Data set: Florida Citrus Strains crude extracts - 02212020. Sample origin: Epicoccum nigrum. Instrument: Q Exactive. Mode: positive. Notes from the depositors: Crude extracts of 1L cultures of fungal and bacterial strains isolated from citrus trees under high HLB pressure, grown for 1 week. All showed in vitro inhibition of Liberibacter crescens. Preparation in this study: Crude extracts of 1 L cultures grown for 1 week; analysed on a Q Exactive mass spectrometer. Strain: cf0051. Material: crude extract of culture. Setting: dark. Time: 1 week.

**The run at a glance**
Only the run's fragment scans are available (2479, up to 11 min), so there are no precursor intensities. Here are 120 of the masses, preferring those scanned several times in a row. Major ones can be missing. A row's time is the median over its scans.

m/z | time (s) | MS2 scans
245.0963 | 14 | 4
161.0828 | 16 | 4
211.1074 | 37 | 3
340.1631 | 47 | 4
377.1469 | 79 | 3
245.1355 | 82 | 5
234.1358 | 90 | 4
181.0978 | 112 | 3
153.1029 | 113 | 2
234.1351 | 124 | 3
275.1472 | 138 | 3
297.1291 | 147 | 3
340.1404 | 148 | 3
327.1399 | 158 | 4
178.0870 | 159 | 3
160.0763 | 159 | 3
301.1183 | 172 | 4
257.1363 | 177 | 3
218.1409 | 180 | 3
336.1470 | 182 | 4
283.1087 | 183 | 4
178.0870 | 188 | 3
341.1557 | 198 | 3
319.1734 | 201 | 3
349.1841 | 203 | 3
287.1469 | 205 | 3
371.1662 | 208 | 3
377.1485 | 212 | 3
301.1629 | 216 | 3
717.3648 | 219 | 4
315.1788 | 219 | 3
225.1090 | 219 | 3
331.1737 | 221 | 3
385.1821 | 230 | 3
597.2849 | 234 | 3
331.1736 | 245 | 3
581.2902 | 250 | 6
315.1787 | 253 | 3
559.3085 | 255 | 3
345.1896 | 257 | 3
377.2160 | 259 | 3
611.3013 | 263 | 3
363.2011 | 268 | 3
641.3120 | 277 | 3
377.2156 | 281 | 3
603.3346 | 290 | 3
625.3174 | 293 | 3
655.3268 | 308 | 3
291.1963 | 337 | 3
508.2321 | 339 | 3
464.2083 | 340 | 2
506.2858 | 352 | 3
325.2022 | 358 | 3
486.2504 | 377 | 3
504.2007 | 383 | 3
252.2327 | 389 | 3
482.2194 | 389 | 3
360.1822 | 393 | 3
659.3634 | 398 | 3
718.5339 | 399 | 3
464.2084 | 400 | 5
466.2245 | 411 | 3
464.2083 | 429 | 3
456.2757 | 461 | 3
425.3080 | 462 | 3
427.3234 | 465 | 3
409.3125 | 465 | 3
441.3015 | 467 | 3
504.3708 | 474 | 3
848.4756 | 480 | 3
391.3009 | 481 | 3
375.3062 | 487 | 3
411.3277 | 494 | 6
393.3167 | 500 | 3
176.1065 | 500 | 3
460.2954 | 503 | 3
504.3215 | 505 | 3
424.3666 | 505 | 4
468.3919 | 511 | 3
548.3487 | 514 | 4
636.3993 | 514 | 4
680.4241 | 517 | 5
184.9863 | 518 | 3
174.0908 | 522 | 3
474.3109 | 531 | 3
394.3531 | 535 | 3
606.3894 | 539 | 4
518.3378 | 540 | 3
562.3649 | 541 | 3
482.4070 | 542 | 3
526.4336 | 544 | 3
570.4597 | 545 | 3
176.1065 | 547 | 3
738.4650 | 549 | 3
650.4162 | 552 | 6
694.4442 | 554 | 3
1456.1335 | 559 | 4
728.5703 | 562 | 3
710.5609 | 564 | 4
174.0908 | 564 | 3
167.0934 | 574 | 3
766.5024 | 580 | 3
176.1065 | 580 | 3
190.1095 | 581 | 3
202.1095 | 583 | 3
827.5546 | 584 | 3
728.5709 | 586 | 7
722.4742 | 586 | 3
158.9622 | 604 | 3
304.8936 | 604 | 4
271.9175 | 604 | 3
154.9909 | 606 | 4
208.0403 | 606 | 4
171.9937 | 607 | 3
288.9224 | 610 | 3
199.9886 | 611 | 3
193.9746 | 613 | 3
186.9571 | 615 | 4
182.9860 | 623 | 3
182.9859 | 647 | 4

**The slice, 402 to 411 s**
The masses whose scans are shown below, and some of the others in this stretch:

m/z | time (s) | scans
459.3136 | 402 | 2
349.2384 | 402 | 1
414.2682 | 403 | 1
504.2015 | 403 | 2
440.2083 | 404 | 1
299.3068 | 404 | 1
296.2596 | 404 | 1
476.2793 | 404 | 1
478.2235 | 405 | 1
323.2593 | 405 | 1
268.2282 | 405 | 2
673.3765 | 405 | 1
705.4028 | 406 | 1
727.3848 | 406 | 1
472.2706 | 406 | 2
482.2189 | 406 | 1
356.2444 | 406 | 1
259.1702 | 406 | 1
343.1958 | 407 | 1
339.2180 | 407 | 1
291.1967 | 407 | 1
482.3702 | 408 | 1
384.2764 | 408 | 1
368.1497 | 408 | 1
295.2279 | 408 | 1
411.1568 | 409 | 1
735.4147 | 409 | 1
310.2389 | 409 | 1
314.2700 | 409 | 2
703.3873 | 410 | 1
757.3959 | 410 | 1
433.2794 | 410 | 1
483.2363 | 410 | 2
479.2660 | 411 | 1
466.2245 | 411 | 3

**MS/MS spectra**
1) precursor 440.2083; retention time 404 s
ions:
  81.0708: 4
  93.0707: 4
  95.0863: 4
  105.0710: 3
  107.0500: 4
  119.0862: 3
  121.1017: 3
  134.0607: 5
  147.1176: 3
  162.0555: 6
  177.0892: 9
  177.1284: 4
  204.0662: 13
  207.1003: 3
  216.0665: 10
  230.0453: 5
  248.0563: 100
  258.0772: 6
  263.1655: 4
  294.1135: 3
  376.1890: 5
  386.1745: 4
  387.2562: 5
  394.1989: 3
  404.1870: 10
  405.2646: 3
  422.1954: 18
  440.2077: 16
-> Composition C25H30NO6+; not identified further. Estimated probability 1.00.
Annotated peaks: 81.0708 = C6H9+; 93.0707 = C7H9+; 95.0863 = C7H11+; 107.0500 = C7H7O+; 134.0607 = C8H8NO+; 162.0555 = C9H8NO2+; 204.0662 = C11H10NO3+; 216.0665 = C12H10NO3+; 230.0453 = C12H8NO4+; 248.0563 = C12H10NO5+; 258.0772 = C14H12NO4+; 404.1870 = C25H26NO4+ loss of 2 H2O; 440.2077 = C25H30NO6+ precursor

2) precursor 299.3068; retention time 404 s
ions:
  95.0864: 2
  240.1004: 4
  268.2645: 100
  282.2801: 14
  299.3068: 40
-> Ion C18H39N2O+, likely [M+H]+ of C18H38N2O; structure open. Estimated probability 0.99.
Annotated peaks: 268.2645 = C17H34NO+ loss of CH5N; 282.2801 = C18H36NO+ loss of NH3; 299.3068 = C18H39N2O+ precursor
Ranked candidates for C18H38N2O [M+H]+: 0.58 N-[3-(methylamino)propyl]tetradecanamide, CCCCCCCCCCCCCC(=O)NCCCNC; 0.42 not listed

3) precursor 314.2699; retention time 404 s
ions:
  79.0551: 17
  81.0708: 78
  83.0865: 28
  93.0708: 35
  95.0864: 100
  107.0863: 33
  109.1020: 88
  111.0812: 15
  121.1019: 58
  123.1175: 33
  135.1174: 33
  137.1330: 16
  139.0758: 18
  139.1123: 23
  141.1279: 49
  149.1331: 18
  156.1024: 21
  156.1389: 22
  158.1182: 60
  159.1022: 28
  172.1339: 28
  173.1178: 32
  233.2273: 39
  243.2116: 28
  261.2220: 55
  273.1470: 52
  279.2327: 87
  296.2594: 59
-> Composition C18H36NO3+; not identified further. Estimated probability 1.00.
Annotated peaks: 79.0551 = C6H7+; 81.0708 = C6H9+; 83.0865 = C6H11+; 93.0708 = C7H9+; 95.0864 = C7H11+; 107.0863 = C8H11+; 109.1020 = C8H13+; 111.0812 = C7H11O+; 121.1019 = C9H13+; 123.1175 = C9H15+; 135.1174 = C10H15+; 137.1330 = C10H17+; 139.0758 = C8H11O2+; 139.1123 = C9H15O+; 141.1279 = C9H17O+; 149.1331 = C11H17+; 156.1024 = C8H14NO2+; 156.1389 = C9H18NO+; 158.1182 = C8H16NO2+; 159.1022 = C8H15O3+; 172.1339 = C9H18NO2+; 173.1178 = C9H17O3+; 233.2273 = C17H29+; 243.2116 = C18H27+; 261.2220 = C18H29O+ loss of 2 H2O + NH3; 279.2327 = C18H31O2+ loss of H2O + NH3; 296.2594 = C18H34NO2+ loss of H2O

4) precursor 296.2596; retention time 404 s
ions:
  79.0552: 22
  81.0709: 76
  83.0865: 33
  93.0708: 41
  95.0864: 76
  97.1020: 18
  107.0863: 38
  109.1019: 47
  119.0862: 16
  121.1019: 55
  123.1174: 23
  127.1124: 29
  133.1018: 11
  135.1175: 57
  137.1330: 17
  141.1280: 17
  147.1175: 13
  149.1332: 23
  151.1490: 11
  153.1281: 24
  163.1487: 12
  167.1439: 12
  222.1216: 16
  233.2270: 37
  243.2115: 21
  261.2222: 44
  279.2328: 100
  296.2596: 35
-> Composition C18H34NO2+; not identified further. Estimated probability 1.00.
Annotated peaks: 79.0552 = C6H7+; 81.0709 = C6H9+; 83.0865 = C6H11+; 93.0708 = C7H9+; 95.0864 = C7H11+; 97.1020 = C7H13+; 107.0863 = C8H11+; 109.1019 = C8H13+; 119.0862 = C9H11+; 121.1019 = C9H13+; 123.1174 = C9H15+; 127.1124 = C8H15O+; 133.1018 = C10H13+; 135.1175 = C10H15+; 137.1330 = C10H17+; 141.1280 = C9H17O+; 147.1175 = C11H15+; 149.1332 = C11H17+; 151.1490 = C11H19+; 153.1281 = C10H17O+; 163.1487 = C12H19+; 167.1439 = C11H19O+; 233.2270 = C17H29+ loss of CH5NO2; 243.2115 = C18H27+ loss of 2 H2O + NH3; 261.2222 = C18H29O+ loss of H2O + NH3; 279.2328 = C18H31O2+ loss of NH3; 296.2596 = C18H34NO2+ precursor

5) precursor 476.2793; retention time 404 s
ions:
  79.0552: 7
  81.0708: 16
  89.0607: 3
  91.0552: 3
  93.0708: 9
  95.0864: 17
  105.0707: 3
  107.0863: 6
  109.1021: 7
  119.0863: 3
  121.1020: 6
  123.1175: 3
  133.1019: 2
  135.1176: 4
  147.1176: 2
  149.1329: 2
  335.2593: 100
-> [M+H]+ of LPE 18:3, C23H42NO7P (rule-based lipid annotation).
Annotated peaks: 79.0552 = C6H7+; 81.0708 = C6H9+; 93.0708 = C7H9+; 95.0864 = C7H11+; 107.0863 = C8H11+; 109.1021 = C8H13+; 121.1020 = C9H13+; 135.1176 = C10H15+; 335.2593 = C21H35O3+

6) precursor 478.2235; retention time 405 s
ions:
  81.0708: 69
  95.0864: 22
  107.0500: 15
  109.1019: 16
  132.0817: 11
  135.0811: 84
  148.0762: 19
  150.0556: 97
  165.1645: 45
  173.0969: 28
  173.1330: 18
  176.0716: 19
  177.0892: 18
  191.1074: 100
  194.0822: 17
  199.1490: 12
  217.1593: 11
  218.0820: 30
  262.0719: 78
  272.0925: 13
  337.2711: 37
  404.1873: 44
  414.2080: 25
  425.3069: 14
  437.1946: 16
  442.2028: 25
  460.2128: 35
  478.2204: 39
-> Best ion formula, uncertain: C28H32NO6+. Estimated probability 0.60.
Annotated peaks: 81.0708 = C6H9+; 95.0864 = C7H11+; 107.0500 = C7H7O+; 109.1019 = C8H13+; 132.0817 = C9H10N+; 135.0811 = C9H11O+; 148.0762 = C9H10NO+; 150.0556 = C8H8NO2+; 165.1645 = C12H21+; 173.0969 = C12H13O+; 173.1330 = C13H17+; 176.0716 = C10H10NO2+; 191.1074 = C12H15O2+; 194.0822 = C10H12NO3+; 199.1490 = C15H19+; 217.1593 = C15H21O+; 218.0820 = C12H12NO3+; 262.0719 = C13H12NO5+; 272.0925 = C15H14NO4+; 404.1873 = C25H26NO4+ loss of C3H6O2; 414.2080 = C27H28NO3+ loss of CH2O2 + H2O; 442.2028 = C28H28NO4+ loss of 2 H2O; 460.2128 = C28H30NO5+ loss of H2O; 478.2204 = C28H32NO6+ precursor

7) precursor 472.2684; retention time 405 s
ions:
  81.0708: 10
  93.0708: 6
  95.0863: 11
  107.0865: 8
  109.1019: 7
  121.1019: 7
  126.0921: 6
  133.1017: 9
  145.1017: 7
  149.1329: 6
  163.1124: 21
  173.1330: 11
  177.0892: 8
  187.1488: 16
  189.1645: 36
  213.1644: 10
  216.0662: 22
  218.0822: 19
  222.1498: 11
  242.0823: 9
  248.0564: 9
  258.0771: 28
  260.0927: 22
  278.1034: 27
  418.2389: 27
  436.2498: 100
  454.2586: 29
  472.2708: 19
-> Composition C27H38NO6+; not identified further. Estimated probability 1.00.
Annotated peaks: 81.0708 = C6H9+; 93.0708 = C7H9+; 95.0863 = C7H11+; 107.0865 = C8H11+; 109.1019 = C8H13+; 121.1019 = C9H13+; 126.0921 = C7H12NO+; 133.1017 = C10H13+; 145.1017 = C11H13+; 149.1329 = C11H17+; 163.1124 = C11H15O+; 173.1330 = C13H17+; 187.1488 = C14H19+; 189.1645 = C14H21+; 213.1644 = C16H21+; 216.0662 = C12H10NO3+; 218.0822 = C12H12NO3+; 222.1498 = C13H20NO2+; 242.0823 = C14H12NO3+; 248.0564 = C12H10NO5+; 258.0771 = C14H12NO4+; 260.0927 = C14H14NO4+; 278.1034 = C14H16NO5+; 418.2389 = C27H32NO3+ loss of 3 H2O; 436.2498 = C27H34NO4+ loss of 2 H2O; 472.2708 = C27H38NO6+ precursor

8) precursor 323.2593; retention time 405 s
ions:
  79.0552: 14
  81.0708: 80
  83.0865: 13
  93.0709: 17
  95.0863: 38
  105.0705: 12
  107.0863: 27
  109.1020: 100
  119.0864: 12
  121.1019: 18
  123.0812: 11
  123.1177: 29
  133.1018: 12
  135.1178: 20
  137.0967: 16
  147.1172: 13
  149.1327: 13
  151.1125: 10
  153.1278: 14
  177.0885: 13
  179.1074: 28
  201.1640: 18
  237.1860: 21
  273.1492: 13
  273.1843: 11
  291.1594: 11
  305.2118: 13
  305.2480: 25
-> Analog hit: FA 20:2 | [M+H]+ | delta +13.9793 | +O -H2. 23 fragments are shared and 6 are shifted. Ion C20H35O3+, neutral C20H34O3. The scaffold is a hypothesis.
Annotated peaks: 79.0552 = C6H7+; 81.0708 = C6H9+; 83.0865 = C6H11+; 93.0709 = C7H9+; 95.0863 = C7H11+; 105.0705 = C8H9+; 107.0863 = C8H11+; 109.1020 = C8H13+; 119.0864 = C9H11+; 121.1019 = C9H13+; 123.0812 = C8H11O+; 123.1177 = C9H15+; 133.1018 = C10H13+; 135.1178 = C10H15+; 137.0967 = C9H13O+; 147.1172 = C11H15+; 149.1327 = C11H17+; 151.1125 = C10H15O+; 305.2480 = C20H33O2+ loss of H2O

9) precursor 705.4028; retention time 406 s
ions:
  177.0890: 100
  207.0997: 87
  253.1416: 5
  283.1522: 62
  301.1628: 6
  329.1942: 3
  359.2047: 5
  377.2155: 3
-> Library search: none. Tentative formulas, best first: C40H58NaO9+, score 0.08.

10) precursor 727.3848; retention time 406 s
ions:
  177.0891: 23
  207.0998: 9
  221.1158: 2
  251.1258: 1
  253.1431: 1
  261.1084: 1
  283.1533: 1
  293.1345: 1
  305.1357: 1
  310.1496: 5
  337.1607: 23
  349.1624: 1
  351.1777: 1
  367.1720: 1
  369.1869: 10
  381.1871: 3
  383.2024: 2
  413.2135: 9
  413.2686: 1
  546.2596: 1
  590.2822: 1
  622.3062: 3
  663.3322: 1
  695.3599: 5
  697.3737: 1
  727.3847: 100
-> Best ion formula, uncertain: C27H52N12NaO10+. Estimated probability 0.52.
Annotated peaks: 261.1084 = C9H14N6NaO2+; 622.3062 = C23H41N11NaO8+; 695.3599 = C26H48N12NaO9+ loss of CH4O; 727.3847 = C27H52N12NaO10+ precursor
Ranked candidates for C27H52N12O10 [M+Na]+: 0.46 COCN(COC)c1nc(N(COC)COC)nc(N(COC)CN(COC)c2nc(N(COC)COC)nc(N(COC)COC)n2)n1; 0.54 not listed

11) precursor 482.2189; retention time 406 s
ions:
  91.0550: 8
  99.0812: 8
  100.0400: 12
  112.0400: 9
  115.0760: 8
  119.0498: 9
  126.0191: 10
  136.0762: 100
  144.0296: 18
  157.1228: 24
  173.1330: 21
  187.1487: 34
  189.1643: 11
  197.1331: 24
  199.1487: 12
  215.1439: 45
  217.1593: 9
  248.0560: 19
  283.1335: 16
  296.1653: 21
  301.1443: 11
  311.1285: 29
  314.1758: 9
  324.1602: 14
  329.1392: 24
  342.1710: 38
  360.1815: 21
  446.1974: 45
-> Ion C27H32NO7+, likely [M+H]+ of C27H31NO7; structure open. Estimated probability 0.75.
Annotated peaks: 91.0550 = C7H7+; 99.0812 = C6H11O+; 100.0400 = C4H6NO2+; 112.0400 = C5H6NO2+; 115.0760 = C6H11O2+; 119.0498 = C8H7O+; 126.0191 = C5H4NO3+; 136.0762 = C8H10NO+; 144.0296 = C5H6NO4+; 157.1228 = C9H17O2+; 173.1330 = C13H17+; 187.1487 = C14H19+; 189.1643 = C14H21+; 197.1331 = C15H17+; 199.1487 = C15H19+; 215.1439 = C15H19O+; 217.1593 = C15H21O+; 248.0560 = C12H10NO5+; 283.1335 = C18H19O3+; 296.1653 = C19H22NO2+; 301.1443 = C18H21O4+; 311.1285 = C19H19O4+; 314.1758 = C19H24NO3+; 324.1602 = C20H22NO3+; 329.1392 = C19H21O5+; 342.1710 = C20H24NO4+; 360.1815 = C20H26NO5+; 446.1974 = C27H28NO5+ loss of 2 H2O

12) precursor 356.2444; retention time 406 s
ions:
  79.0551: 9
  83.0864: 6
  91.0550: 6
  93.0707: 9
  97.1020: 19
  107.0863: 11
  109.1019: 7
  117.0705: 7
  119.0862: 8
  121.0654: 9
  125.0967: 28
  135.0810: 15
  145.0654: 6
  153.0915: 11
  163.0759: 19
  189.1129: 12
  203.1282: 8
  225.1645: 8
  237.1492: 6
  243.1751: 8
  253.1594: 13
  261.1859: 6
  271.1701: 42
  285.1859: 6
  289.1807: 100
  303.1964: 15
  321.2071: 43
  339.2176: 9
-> Composition C19H34NO5+; not identified further. Estimated probability 1.00.
Annotated peaks: 79.0551 = C6H7+; 83.0864 = C6H11+; 91.0550 = C7H7+; 93.0707 = C7H9+; 97.1020 = C7H13+; 107.0863 = C8H11+; 109.1019 = C8H13+; 117.0705 = C9H9+; 119.0862 = C9H11+; 121.0654 = C8H9O+; 125.0967 = C8H13O+; 135.0810 = C9H11O+; 145.0654 = C10H9O+; 153.0915 = C9H13O2+; 163.0759 = C10H11O2+; 189.1129 = C9H17O4+; 203.1282 = C10H19O4+; 225.1645 = C17H21+; 237.1492 = C14H21O3+; 243.1751 = C17H23O+; 253.1594 = C18H21O+; 261.1859 = C17H25O2+; 271.1701 = C18H23O2+; 285.1859 = C19H25O2+; 289.1807 = C18H25O3+; 303.1964 = C19H27O3+ loss of 2 H2O + NH3; 321.2071 = C19H29O4+ loss of H2O + NH3; 339.2176 = C19H31O5+ loss of NH3

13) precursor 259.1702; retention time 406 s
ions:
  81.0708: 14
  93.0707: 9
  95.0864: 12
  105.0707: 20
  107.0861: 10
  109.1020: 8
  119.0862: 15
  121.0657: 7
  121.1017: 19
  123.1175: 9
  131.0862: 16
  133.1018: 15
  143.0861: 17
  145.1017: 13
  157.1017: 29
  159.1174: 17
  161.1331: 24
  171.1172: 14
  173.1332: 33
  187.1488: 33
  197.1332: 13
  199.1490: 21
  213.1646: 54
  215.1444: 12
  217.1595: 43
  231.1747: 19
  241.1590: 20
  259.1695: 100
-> Composition C17H23O2+; not identified further. Estimated probability 0.99.
Annotated peaks: 81.0708 = C6H9+; 93.0707 = C7H9+; 95.0864 = C7H11+; 105.0707 = C8H9+; 107.0861 = C8H11+; 109.1020 = C8H13+; 119.0862 = C9H11+; 121.0657 = C8H9O+; 121.1017 = C9H13+; 123.1175 = C9H15+; 131.0862 = C10H11+; 133.1018 = C10H13+; 143.0861 = C11H11+; 145.1017 = C11H13+; 157.1017 = C12H13+; 159.1174 = C12H15+; 161.1331 = C12H17+ loss of C5H6O2; 171.1172 = C13H15+ loss of C4H8O2; 173.1332 = C13H17+ loss of C4H6O2; 187.1488 = C14H19+ loss of C3H4O2; 197.1332 = C15H17+ loss of C2H6O2; 199.1490 = C15H19+ loss of C2H4O2; 213.1646 = C16H21+ loss of CH2O2; 215.1444 = C15H19O+ loss of C2H4O; 217.1595 = C15H21O+ loss of C2H2O; 231.1747 = C16H23O+ loss of CO; 259.1695 = C17H23O2+ precursor

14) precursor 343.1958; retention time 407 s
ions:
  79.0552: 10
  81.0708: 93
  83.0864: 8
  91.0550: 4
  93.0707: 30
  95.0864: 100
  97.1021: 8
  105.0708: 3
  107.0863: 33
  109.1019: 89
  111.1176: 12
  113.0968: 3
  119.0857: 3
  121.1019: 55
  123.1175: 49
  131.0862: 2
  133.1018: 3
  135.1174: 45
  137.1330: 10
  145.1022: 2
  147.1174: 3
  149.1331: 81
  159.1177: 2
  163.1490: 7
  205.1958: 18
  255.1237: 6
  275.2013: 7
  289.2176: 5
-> Best ion formula, uncertain: C18H31O4S+. Estimated probability 0.63.
Annotated peaks: 79.0552 = C6H7+; 81.0708 = C6H9+; 83.0864 = C6H11+; 93.0707 = C7H9+; 95.0864 = C7H11+; 97.1021 = C7H13+; 107.0863 = C8H11+; 109.1019 = C8H13+; 111.1176 = C8H15+; 121.1019 = C9H13+; 123.1175 = C9H15+; 135.1174 = C10H15+; 137.1330 = C10H17+; 149.1331 = C11H17+; 163.1490 = C12H19+; 205.1958 = C15H25+; 275.2013 = C18H27O2+

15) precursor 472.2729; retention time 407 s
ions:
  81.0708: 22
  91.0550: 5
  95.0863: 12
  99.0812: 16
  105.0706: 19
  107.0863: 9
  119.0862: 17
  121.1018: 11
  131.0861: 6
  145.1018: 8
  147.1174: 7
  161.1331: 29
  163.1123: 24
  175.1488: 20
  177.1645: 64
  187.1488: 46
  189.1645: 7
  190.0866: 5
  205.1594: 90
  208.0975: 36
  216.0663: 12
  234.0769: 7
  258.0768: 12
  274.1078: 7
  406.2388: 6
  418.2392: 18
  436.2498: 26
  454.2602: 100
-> Best ion formula, uncertain: C27H38NO6+. Estimated probability 0.77.
Annotated peaks: 81.0708 = C6H9+; 91.0550 = C7H7+; 95.0863 = C7H11+; 99.0812 = C6H11O+; 105.0706 = C8H9+; 107.0863 = C8H11+; 119.0862 = C9H11+; 121.1018 = C9H13+; 131.0861 = C10H11+; 145.1018 = C11H13+; 147.1174 = C11H15+; 161.1331 = C12H17+; 163.1123 = C11H15O+; 175.1488 = C13H19+; 177.1645 = C13H21+; 187.1488 = C14H19+; 189.1645 = C14H21+; 190.0866 = C11H12NO2+; 205.1594 = C14H21O+; 208.0975 = C11H14NO3+; 216.0663 = C12H10NO3+; 234.0769 = C12H12NO4+; 258.0768 = C14H12NO4+; 274.1078 = C15H16NO4+; 406.2388 = C26H32NO3+; 418.2392 = C27H32NO3+ loss of 3 H2O; 436.2498 = C27H34NO4+ loss of 2 H2O; 454.2602 = C27H36NO5+ loss of H2O

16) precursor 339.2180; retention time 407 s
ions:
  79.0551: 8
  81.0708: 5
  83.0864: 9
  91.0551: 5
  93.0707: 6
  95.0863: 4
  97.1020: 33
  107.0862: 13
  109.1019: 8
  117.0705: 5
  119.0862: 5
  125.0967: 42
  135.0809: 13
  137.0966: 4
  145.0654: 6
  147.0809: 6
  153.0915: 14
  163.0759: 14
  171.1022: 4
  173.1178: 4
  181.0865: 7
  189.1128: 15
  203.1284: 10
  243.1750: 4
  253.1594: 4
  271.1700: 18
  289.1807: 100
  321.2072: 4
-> Composition C19H31O5+; not identified further. Estimated probability 0.99.
Annotated peaks: 79.0551 = C6H7+; 81.0708 = C6H9+; 83.0864 = C6H11+; 91.0551 = C7H7+; 93.0707 = C7H9+; 97.1020 = C7H13+; 107.0862 = C8H11+; 109.1019 = C8H13+; 117.0705 = C9H9+; 119.0862 = C9H11+; 125.0967 = C8H13O+; 135.0809 = C9H11O+; 145.0654 = C10H9O+; 147.0809 = C10H11O+; 153.0915 = C9H13O2+; 163.0759 = C10H11O2+; 171.1022 = C9H15O3+; 181.0865 = C10H13O3+; 189.1128 = C9H17O4+; 203.1284 = C10H19O4+; 271.1700 = C18H23O2+; 289.1807 = C18H25O3+

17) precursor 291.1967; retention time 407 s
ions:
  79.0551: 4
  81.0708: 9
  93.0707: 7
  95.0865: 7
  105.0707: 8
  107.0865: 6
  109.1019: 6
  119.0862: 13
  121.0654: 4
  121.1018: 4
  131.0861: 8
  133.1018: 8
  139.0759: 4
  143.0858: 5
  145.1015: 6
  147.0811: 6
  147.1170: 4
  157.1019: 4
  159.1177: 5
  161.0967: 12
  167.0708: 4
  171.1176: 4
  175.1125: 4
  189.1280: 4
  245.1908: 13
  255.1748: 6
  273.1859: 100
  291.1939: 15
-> Level 3: related to the [M+H-H2O]+ ion of Prostaglandin A1, CCCCCC(O)C=CC1C=CC(=O)C1CCCCCCC(=O)O, with -C2H4 (-28.0313 Da). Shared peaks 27, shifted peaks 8. That gives C18H27O3+. The formula is firmer than the structure.
Annotated peaks: 79.0551 = C6H7+; 81.0708 = C6H9+; 93.0707 = C7H9+; 95.0865 = C7H11+; 105.0707 = C8H9+; 107.0865 = C8H11+; 109.1019 = C8H13+; 119.0862 = C9H11+; 121.0654 = C8H9O+; 131.0861 = C10H11+; 133.1018 = C10H13+; 143.0858 = C11H11+; 145.1015 = C11H13+; 147.0811 = C10H11O+; 147.1170 = C11H15+; 157.1019 = C12H13+; 159.1177 = C12H15+; 161.0967 = C11H13O+; 171.1176 = C13H15+; 175.1125 = C12H15O+; 189.1280 = C13H17O+; 245.1908 = C17H25O+ loss of CH2O2; 255.1748 = C18H23O+ loss of 2 H2O; 273.1859 = C18H25O2+ loss of H2O; 291.1939 = C18H27O3+ precursor

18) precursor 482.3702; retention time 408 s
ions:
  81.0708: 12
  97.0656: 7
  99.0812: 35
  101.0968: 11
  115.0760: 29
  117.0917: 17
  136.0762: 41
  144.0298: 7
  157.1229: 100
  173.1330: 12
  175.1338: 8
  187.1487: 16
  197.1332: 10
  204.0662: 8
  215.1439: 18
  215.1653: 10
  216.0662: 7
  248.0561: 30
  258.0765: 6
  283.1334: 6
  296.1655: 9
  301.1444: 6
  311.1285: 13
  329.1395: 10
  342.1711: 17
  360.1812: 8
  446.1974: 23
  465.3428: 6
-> Composition C24H52NO8+; not identified further. Estimated probability 0.98.
Annotated peaks: 81.0708 = C6H9+; 97.0656 = C6H9O+; 99.0812 = C6H11O+; 101.0968 = C6H13O+; 115.0760 = C6H11O2+; 117.0917 = C6H13O2+; 157.1229 = C9H17O2+; 173.1330 = C13H17+; 175.1338 = C9H19O3+; 187.1487 = C14H19+; 197.1332 = C15H17+; 215.1439 = C15H19O+; 215.1653 = C12H23O3+

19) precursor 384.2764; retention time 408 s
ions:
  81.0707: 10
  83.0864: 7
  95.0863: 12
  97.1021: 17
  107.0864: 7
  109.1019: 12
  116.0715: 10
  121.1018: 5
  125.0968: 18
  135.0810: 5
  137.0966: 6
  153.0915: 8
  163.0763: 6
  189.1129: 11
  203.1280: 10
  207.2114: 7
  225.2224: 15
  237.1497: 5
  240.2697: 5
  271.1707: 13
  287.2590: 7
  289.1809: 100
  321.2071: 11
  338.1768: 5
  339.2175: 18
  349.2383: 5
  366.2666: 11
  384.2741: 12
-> Composition C21H38NO5+; not identified further. Estimated probability 0.95.
Annotated peaks: 81.0707 = C6H9+; 83.0864 = C6H11+; 95.0863 = C7H11+; 97.1021 = C7H13+; 107.0864 = C8H11+; 109.1019 = C8H13+; 121.1018 = C9H13+; 125.0968 = C8H13O+; 135.0810 = C9H11O+; 137.0966 = C9H13O+; 153.0915 = C9H13O2+; 163.0763 = C10H11O2+; 189.1129 = C9H17O4+; 203.1280 = C10H19O4+; 207.2114 = C15H27+; 225.2224 = C15H29O+; 237.1497 = C14H21O3+; 240.2697 = C16H34N+; 271.1707 = C18H23O2+; 287.2590 = C17H35O3+ loss of C4H3NO2; 289.1809 = C18H25O3+; 321.2071 = C19H29O4+; 339.2175 = C19H31O5+ loss of C2H7N; 349.2383 = C21H33O4+ loss of H2O + NH3; 366.2666 = C21H36NO4+ loss of H2O; 384.2741 = C21H38NO5+ precursor

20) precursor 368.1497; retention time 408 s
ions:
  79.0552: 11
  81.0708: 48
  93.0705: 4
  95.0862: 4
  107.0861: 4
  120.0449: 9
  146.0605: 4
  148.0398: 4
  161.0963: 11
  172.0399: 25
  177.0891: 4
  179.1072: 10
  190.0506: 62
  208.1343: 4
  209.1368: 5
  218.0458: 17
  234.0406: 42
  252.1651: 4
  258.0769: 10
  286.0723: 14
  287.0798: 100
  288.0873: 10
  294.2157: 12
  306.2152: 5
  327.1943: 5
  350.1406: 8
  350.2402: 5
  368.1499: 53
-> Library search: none. Tentative formulas, best first: C21H22NO5+, score 0.73; C13H26N3O7S+, score 0.16. If right, neutral C21H21NO5, [M+H]+. If C21H22NO5+: fragment formulas: 350.1406 C21H20NO4+, 288.0873 C15H14NO5+, 286.0723 C15H12NO5+, 258.0769 C14H12NO4+, 234.0406 C11H8NO5+, 218.0458 C11H8NO4+, 190.0506 C10H8NO3+, 179.1072 C11H15O2+, 172.0399 C10H6NO2+, 161.0963 C11H13O+, 146.0605 C9H8NO+, 120.0449 C7H6NO+, 95.0862 C7H11+, 81.0708 C6H9+, 79.0552 C6H7+.

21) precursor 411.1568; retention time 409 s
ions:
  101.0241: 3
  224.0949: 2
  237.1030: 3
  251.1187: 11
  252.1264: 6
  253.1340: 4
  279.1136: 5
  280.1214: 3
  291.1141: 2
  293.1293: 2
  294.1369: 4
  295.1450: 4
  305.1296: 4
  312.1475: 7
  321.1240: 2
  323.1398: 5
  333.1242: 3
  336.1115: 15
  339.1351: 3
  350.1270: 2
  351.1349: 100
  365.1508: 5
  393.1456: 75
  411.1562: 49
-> Ion C22H23N2O6+, likely [M+H]+ of C22H22N2O6; structure open. Estimated probability 0.91.
Annotated peaks: 251.1187 = C16H15N2O+; 253.1340 = C16H17N2O+; 279.1136 = C17H15N2O2+; 323.1398 = C19H19N2O3+ loss of C3H4O3; 336.1115 = C19H16N2O4+•; 351.1349 = C20H19N2O4+ loss of C2H4O2; 365.1508 = C21H21N2O4+ loss of CH2O2; 393.1456 = C22H21N2O5+ loss of H2O; 411.1562 = C22H23N2O6+ precursor

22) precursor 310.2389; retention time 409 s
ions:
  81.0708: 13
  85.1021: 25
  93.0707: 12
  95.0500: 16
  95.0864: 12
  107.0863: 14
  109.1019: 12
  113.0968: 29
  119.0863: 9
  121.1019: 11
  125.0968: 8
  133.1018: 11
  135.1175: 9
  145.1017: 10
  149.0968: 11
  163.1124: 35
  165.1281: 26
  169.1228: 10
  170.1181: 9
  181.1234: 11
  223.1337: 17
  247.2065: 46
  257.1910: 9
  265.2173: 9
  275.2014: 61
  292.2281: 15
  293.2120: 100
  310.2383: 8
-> Composition C18H32NO3+; not identified further. Estimated probability 0.99.
Annotated peaks: 81.0708 = C6H9+; 85.1021 = C6H13+; 93.0707 = C7H9+; 95.0500 = C6H7O+; 95.0864 = C7H11+; 107.0863 = C8H11+; 109.1019 = C8H13+; 113.0968 = C7H13O+; 119.0863 = C9H11+; 121.1019 = C9H13+; 125.0968 = C8H13O+; 133.1018 = C10H13+; 135.1175 = C10H15+; 145.1017 = C11H13+; 149.0968 = C10H13O+; 163.1124 = C11H15O+; 165.1281 = C11H17O+; 169.1228 = C10H17O2+; 170.1181 = C9H16NO2+; 181.1234 = C11H17O2+; 223.1337 = C13H19O3+ loss of C5H13N; 247.2065 = C17H27O+ loss of CH5NO2; 257.1910 = C18H25O+ loss of 2 H2O + NH3; 265.2173 = C17H29O2+ loss of CH3NO; 275.2014 = C18H27O2+ loss of H2O + NH3; 292.2281 = C18H30NO2+ loss of H2O; 293.2120 = C18H29O3+ loss of NH3; 310.2383 = C18H32NO3+ precursor

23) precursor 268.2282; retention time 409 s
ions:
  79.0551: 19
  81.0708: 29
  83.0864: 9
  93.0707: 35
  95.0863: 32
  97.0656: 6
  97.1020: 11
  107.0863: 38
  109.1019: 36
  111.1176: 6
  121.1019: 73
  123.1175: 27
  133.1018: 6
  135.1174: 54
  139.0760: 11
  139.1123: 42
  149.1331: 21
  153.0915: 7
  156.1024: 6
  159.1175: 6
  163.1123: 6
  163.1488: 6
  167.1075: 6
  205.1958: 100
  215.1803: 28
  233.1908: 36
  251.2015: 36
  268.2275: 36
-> Composition C16H30NO2+; not identified further. Estimated probability 1.00.
Annotated peaks: 79.0551 = C6H7+; 81.0708 = C6H9+; 83.0864 = C6H11+; 93.0707 = C7H9+; 95.0863 = C7H11+; 97.0656 = C6H9O+; 97.1020 = C7H13+; 107.0863 = C8H11+; 109.1019 = C8H13+; 111.1176 = C8H15+; 121.1019 = C9H13+; 123.1175 = C9H15+; 133.1018 = C10H13+; 135.1174 = C10H15+; 139.0760 = C8H11O2+; 139.1123 = C9H15O+; 149.1331 = C11H17+; 153.0915 = C9H13O2+; 156.1024 = C8H14NO2+; 163.1488 = C12H19+; 167.1075 = C10H15O2+; 205.1958 = C15H25+ loss of CH5NO2; 215.1803 = C16H23+ loss of 2 H2O + NH3; 233.1908 = C16H25O+ loss of H2O + NH3; 251.2015 = C16H27O2+ loss of NH3; 268.2275 = C16H30NO2+ precursor

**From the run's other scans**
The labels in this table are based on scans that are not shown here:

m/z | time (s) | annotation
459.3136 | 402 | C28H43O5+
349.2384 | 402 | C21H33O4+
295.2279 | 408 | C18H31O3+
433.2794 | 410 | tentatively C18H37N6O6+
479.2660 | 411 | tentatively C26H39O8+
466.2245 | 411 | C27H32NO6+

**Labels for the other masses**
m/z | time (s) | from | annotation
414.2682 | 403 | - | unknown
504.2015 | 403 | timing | probably [M+Na]+ of the molecule that gives 482.2189 (C27H31NO7)
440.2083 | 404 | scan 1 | C25H30NO6+
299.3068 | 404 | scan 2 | probably C18H38N2O [M+H]+
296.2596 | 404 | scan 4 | C18H34NO2+
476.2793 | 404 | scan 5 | LPE 18:3, C23H42NO7P [M+H]+
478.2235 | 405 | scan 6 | tentatively C28H32NO6+
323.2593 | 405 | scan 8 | probably C20H34O3 [M+H]+
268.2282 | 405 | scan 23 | C16H30NO2+
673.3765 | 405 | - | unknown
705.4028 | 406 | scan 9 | unknown
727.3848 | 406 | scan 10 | tentatively C27H52N12NaO10+
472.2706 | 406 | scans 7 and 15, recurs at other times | C27H38NO6+ (perhaps background, or a peak's tail)
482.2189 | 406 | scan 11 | probably C27H31NO7 [M+H]+
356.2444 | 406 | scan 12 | C19H34NO5+
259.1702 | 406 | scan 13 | C17H23O2+
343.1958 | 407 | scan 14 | tentatively C18H31O4S+
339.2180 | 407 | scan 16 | C19H31O5+
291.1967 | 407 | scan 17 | C18H27O3+
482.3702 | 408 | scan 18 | C24H52NO8+
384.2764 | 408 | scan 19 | C21H38NO5+
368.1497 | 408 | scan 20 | unknown
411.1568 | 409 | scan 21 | probably C22H22N2O6 [M+H]+
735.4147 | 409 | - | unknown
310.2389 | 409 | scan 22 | C18H32NO3+
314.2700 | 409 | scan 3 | C18H36NO3+
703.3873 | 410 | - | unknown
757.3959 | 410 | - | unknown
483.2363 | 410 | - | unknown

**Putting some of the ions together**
- At 406 s, 2 masses probably come from one molecule, C27H31NO7: 482.2189 [M+H]+ and 504.2015 [M+Na]+.